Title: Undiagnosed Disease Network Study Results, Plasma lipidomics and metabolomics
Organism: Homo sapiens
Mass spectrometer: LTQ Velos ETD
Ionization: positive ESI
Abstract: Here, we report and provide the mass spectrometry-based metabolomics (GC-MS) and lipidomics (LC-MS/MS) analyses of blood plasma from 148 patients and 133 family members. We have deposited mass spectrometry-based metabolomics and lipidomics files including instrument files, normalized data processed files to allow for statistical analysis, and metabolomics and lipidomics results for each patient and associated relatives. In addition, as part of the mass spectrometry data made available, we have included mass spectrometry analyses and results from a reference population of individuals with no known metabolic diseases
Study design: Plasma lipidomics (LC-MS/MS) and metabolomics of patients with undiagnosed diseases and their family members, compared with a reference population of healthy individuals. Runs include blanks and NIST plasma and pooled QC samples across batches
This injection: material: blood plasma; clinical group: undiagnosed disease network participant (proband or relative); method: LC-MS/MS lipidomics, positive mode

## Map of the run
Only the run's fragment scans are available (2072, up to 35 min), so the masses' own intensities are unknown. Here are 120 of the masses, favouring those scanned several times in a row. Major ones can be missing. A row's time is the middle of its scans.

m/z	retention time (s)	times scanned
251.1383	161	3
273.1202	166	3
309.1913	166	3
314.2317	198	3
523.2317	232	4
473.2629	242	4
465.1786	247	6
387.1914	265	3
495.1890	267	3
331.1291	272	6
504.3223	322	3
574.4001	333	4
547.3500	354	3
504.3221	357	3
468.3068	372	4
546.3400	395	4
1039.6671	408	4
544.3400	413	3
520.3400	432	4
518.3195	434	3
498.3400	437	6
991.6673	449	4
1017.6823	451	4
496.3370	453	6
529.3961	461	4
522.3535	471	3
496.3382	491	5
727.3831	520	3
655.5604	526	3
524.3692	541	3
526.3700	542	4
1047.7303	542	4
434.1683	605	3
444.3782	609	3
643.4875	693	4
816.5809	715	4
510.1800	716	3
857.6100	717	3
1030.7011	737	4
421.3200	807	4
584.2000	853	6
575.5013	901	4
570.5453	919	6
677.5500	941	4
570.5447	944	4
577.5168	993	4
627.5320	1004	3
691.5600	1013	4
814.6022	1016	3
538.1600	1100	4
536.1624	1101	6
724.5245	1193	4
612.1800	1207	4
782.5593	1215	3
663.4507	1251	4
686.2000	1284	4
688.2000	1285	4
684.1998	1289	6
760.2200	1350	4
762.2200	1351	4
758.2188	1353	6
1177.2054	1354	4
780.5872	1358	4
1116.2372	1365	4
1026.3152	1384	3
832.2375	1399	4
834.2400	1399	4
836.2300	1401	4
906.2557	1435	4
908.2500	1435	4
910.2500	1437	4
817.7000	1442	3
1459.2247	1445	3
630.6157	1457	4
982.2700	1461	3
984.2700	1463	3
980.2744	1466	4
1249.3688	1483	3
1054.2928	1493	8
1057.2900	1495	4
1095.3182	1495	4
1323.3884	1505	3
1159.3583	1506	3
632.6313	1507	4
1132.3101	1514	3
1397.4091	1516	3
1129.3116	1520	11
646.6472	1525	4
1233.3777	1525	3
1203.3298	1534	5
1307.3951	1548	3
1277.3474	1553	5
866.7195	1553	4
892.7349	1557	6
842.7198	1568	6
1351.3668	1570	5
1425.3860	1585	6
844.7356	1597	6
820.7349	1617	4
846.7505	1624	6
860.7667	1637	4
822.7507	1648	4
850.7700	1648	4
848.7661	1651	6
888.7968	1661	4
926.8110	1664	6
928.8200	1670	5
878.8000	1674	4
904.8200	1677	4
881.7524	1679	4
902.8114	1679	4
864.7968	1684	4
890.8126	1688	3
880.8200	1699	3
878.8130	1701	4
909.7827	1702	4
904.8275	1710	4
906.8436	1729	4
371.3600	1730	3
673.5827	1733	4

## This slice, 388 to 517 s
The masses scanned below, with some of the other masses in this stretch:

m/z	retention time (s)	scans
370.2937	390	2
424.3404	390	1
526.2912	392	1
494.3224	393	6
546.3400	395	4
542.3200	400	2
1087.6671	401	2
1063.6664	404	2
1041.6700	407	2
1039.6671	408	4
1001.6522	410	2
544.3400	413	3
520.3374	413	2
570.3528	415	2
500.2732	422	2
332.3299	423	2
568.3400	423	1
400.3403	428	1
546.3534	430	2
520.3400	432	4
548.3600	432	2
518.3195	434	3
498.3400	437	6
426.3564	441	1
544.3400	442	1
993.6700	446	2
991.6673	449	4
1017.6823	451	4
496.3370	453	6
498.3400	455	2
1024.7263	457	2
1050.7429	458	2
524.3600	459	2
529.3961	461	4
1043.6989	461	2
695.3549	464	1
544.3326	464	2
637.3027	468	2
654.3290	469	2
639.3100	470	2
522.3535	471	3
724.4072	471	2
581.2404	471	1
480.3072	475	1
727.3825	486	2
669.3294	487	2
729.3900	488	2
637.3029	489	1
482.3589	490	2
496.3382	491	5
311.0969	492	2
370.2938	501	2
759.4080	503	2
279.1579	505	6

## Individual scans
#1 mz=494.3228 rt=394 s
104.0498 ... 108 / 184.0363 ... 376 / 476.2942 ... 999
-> Best ion formula, uncertain: C24H49NO7P+. A better scan would help confirm this.

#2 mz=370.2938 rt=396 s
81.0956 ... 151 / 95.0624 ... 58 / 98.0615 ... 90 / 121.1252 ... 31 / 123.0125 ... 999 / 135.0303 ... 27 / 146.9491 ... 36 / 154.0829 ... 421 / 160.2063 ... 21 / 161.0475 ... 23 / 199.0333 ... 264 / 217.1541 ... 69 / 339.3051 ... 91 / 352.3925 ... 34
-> Best ion formula, uncertain: C21H40NO4+. A better scan would help confirm this. Much of the strong signal is not assigned to this ion.

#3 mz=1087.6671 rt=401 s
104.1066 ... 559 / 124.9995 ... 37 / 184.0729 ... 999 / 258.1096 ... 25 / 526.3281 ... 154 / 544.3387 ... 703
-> Best ion formula, uncertain: C56H101N2O14P2+.
Peak assignments: 104.1066 C5H14NO+; 184.0729 C5H15NO4P+

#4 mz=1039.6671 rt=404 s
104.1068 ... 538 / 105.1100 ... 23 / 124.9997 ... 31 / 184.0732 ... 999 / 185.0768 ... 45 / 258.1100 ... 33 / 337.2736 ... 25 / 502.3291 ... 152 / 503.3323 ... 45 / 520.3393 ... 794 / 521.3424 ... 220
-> Best ion formula, uncertain: C52H101N2O14P2+. Likely class: Glycerophospholipids.
Peak assignments: 104.1068 C5H14NO+; 184.0732 C5H15NO4P+

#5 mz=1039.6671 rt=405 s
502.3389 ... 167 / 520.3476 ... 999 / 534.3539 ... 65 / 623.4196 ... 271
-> Best ion formula, uncertain: C52H101N2O14P2+. A better scan would help confirm this. Much of the strong signal is not assigned to this ion.

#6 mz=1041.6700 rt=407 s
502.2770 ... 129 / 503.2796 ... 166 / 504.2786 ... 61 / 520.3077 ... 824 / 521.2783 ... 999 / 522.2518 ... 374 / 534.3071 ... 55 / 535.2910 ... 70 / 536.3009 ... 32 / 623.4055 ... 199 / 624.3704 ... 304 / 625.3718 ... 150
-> Best ion formula, uncertain: C52H101N2O14P2+. What was isolated is the M+2 isotope of that ion.

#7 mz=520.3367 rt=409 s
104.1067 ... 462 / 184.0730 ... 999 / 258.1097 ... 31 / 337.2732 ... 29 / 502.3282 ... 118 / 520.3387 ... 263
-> LPC 18:2, C26H50NO7P, [M+H]+; lysophosphatidylcholine by its class-specific fragments. Double-bond position and branching are not determined.
Peak assignments: 104.1067 C5H14NO+; 184.0730 C5H15NO4P+; 502.3282 C26H49NO6P+ loss of H2O; 520.3387 C26H51NO7P+ precursor

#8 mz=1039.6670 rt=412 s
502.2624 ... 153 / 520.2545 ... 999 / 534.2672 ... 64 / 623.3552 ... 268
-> Elutes with scan 7, and the two masses fit one molecule, C26H50NO7P, as [M+H]+ there and [2M+H]+ here. That would make the ion C52H101N2O14P2+.

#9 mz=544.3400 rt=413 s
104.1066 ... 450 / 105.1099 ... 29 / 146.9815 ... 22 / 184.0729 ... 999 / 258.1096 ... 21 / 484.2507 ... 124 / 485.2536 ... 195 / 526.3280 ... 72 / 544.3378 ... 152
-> Probably LPC 20:4, C28H50NO7P, as [M+H]+.
Peak assignments: 104.1066 C5H14NO+; 184.0729 C5H15NO4P+; 526.3280 C28H49NO6P+ loss of H2O; 544.3378 C28H51NO7P+ precursor

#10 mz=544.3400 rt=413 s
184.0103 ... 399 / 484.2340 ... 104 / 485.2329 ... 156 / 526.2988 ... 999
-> Ion formula C28H51NO7P+; adduct and structure open. A better scan would help confirm this. Much of the strong signal is not assigned to this ion.

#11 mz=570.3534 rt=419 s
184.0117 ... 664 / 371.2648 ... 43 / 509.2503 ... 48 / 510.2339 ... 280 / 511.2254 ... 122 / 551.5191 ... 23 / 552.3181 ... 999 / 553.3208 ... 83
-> Ion formula C30H53NO7P+; adduct and structure open. A better scan would help confirm this.

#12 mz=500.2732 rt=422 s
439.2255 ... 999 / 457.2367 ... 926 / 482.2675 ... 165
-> Ion formula C23H44NNaO7P+; adduct and structure open. A better scan would help confirm this.

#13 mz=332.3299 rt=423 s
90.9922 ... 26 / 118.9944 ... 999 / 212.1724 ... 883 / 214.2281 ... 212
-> Best ion formula, uncertain: C23H42N+. Much of the strong signal is not assigned to this ion.

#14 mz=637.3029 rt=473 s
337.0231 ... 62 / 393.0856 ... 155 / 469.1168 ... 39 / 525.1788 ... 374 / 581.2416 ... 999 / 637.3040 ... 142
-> Best ion formula, uncertain: C33H51O8P2+. Another ion of the same compound would help confirm this.
Peak assignments: 337.0231 C11H15O8P2+; 393.0856 C15H23O8P2+; 525.1788 C25H35O8P2+; 581.2416 C29H43O8P2+ loss of C4H8; 637.3040 C33H51O8P2+ precursor

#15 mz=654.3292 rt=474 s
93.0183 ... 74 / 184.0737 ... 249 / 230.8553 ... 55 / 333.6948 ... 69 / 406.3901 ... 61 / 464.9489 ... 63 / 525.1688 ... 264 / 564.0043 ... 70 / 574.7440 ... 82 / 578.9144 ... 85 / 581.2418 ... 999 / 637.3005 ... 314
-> Best ion formula, uncertain: C33H54NO8P2+. A better scan would help confirm this.
Peak assignments: 93.0183 C2H5O4+; 184.0737 C5H15NO4P+; 581.2418 C29H43O8P2+ loss of C4H11N

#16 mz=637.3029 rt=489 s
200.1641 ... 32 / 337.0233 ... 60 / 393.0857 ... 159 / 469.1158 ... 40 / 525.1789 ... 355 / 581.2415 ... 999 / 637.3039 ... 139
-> Best ion formula, uncertain: C33H51O8P2+. Another ion of the same compound would help confirm this.
Peak assignments: 337.0233 C11H15O8P2+; 393.0857 C15H23O8P2+; 525.1789 C25H35O8P2+; 581.2415 C29H43O8P2+ loss of C4H8; 637.3039 C33H51O8P2+ precursor

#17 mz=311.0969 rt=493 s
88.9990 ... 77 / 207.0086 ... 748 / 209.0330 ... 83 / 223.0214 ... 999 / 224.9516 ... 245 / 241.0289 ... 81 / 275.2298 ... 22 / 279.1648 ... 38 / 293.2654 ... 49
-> Likely siloxane background ion. A better scan would help confirm this.

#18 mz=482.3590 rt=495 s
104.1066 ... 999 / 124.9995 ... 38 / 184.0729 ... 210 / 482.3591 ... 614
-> Probably LPC O-16:0, C24H52NO6P, as [M+H]+.
Peak assignments: 104.1066 C5H14NO+; 184.0729 C5H15NO4P+; 482.3591 C24H53NO6P+ precursor

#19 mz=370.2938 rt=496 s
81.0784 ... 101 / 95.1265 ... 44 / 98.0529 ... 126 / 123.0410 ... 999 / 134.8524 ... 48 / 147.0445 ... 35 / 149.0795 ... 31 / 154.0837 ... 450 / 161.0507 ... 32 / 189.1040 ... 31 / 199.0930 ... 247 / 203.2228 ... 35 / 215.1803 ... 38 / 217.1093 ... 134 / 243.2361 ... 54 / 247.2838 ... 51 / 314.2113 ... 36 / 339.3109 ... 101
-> Best ion formula, uncertain: C21H40NO4+. Much of the strong signal is not assigned to this ion.

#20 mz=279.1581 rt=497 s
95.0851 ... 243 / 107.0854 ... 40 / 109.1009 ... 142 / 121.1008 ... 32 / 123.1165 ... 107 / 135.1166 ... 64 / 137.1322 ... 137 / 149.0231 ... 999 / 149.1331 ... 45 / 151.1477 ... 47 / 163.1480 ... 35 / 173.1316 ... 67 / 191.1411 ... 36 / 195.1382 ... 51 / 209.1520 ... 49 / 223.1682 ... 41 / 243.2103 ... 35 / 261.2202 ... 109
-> Ion C16H23O4+, likely [M+H]+ of C16H22O4; structure open.
Peak assignments: 95.0851 C7H11+; 107.0854 C8H11+; 109.1009 C8H13+; 123.1165 C9H15+; 135.1166 C10H15+; 137.1322 C10H17+; 149.0231 C8H5O3+; 149.1331 C11H17+; 151.1477 C11H19+; 173.1316 C13H17+; 195.1382 C12H19O2+ loss of C4H4O2; 223.1682 C14H23O2+ loss of C2O2

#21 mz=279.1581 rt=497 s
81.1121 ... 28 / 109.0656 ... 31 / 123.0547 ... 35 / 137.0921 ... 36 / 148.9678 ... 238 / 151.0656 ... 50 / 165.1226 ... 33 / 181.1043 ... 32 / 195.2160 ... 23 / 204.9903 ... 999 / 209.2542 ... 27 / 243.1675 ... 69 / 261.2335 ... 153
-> Ion formula C16H23O4+; adduct and structure open. A better scan would help confirm this. Much of the strong signal is not assigned to this ion.

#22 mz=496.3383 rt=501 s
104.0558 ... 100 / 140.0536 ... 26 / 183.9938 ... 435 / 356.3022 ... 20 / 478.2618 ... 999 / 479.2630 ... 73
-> Best ion formula, uncertain: C24H51NO7P+. Possibly formed in the source. Much of the strong signal is not assigned to this ion.

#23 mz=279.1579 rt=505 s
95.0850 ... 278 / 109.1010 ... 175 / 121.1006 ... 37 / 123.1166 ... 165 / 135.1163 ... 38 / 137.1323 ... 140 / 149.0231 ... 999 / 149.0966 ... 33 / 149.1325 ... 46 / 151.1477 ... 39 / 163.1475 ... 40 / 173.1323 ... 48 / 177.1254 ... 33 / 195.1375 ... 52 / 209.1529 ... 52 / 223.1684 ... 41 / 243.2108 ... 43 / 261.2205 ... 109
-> Ion C16H23O4+, likely [M+H]+ of C16H22O4; structure open. A better scan would help confirm this.
Peak assignments: 95.0850 C7H11+; 109.1010 C8H13+; 123.1166 C9H15+; 137.1323 C10H17+; 149.0231 C8H5O3+; 149.1325 C11H17+; 163.1475 C12H19+; 173.1323 C13H17+; 195.1375 C12H19O2+ loss of C4H4O2; 209.1529 C13H21O2+ loss of C3H2O2; 223.1684 C14H23O2+ loss of C2O2
Candidates for C16H22O4 [M+H]+, with the chance of each: Dibutyl phthalate, CCCCOC(=O)c1ccccc1C(=O)OCCCC: 14%; Octyl hydrogen phthalate, CCCCCCCCOC(=O)c1ccccc1C(=O)O: 4%; something else: 82%

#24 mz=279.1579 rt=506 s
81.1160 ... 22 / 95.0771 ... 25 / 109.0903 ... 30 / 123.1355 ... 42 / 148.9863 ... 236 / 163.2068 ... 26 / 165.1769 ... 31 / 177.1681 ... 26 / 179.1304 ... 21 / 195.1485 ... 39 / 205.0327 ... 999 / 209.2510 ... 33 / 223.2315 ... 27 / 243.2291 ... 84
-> Ion formula C16H23O4+; adduct and structure open. A better scan would help confirm this. Much of the strong signal is not assigned to this ion.

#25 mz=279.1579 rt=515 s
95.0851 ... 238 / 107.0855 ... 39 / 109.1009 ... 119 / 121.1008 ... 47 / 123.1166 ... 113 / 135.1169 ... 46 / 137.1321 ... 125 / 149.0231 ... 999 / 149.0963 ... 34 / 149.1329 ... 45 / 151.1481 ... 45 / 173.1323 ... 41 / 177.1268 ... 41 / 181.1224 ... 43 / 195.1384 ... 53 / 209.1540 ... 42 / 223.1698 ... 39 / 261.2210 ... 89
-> Ion C16H23O4+, likely [M+H]+ of C16H22O4; structure open. Likely class: Benzene and substituted derivatives.
Peak assignments: 95.0851 C7H11+; 109.1009 C8H13+; 121.1008 C9H13+; 123.1166 C9H15+; 135.1169 C10H15+; 137.1321 C10H17+; 149.0231 C8H5O3+; 149.1329 C11H17+; 151.1481 C11H19+; 173.1323 C13H17+; 177.1268 C12H17O+; 181.1224 C11H17O2+ loss of C5H6O2; 195.1384 C12H19O2+ loss of C4H4O2; 209.1540 C13H21O2+ loss of C3H2O2

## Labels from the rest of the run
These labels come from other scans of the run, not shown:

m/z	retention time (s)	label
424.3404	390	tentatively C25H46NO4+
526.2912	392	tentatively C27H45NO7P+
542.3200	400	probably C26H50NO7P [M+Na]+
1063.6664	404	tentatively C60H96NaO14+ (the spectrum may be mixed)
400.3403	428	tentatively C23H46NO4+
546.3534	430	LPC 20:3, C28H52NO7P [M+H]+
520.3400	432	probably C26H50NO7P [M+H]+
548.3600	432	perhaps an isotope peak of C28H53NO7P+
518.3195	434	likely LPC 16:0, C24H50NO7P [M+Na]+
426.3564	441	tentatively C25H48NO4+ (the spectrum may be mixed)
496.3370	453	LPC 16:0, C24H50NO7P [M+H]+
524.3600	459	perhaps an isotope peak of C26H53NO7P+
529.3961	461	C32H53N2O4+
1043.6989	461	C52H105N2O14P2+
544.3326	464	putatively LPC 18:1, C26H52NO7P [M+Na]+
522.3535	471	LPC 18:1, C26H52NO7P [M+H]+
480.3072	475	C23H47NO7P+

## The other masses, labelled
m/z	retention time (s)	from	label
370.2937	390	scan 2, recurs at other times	tentatively C21H40NO4+ (the spectrum may be mixed) (perhaps background, or a peak's tail)
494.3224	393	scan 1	tentatively C24H49NO7P+
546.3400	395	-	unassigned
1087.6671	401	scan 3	tentatively C56H101N2O14P2+
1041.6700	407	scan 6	perhaps an isotope peak of C52H101N2O14P2+
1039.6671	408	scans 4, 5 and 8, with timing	probably [2M+H]+ of the molecule that gives 520.3374 (LPC 18:2)
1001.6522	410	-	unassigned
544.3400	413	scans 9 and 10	likely LPC 20:4, C28H50NO7P [M+H]+
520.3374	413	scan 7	LPC 18:2, C26H50NO7P [M+H]+
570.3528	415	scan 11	probably C30H53NO7P+
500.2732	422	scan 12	probably C23H44NNaO7P+
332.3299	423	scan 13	tentatively C23H42N+ (the spectrum may be mixed)
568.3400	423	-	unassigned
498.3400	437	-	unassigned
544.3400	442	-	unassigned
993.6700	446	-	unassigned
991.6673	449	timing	probably [2M+H]+ of the molecule that gives 496.3370 (LPC 16:0)
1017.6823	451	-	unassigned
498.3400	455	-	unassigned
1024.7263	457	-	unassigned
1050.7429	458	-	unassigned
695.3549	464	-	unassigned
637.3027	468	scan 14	tentatively C33H51O8P2+
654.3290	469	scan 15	tentatively C33H54NO8P2+
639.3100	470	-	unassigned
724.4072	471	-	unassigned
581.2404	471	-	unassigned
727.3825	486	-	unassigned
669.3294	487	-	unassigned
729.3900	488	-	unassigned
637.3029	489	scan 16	tentatively C33H51O8P2+
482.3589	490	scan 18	likely LPC O-16:0, C24H52NO6P [M+H]+
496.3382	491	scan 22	tentatively C24H51NO7P+ (the spectrum may be mixed)
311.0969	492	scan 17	probably a siloxane background ion
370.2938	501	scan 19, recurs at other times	tentatively C21H40NO4+ (the spectrum may be mixed) (perhaps background, or a peak's tail)
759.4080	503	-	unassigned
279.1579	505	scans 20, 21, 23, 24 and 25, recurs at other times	probably C16H22O4 [M+H]+ (perhaps background, or a peak's tail)

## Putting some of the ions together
- At 413 s, 2 masses probably come from one molecule, LPC 18:2 (C26H50NO7P): 520.3374 [M+H]+ and 1039.6671 [2M+H]+.
- At 453 s, 2 masses probably come from one molecule, LPC 16:0 (C24H50NO7P): 496.3370 [M+H]+ and 991.6673 [2M+H]+.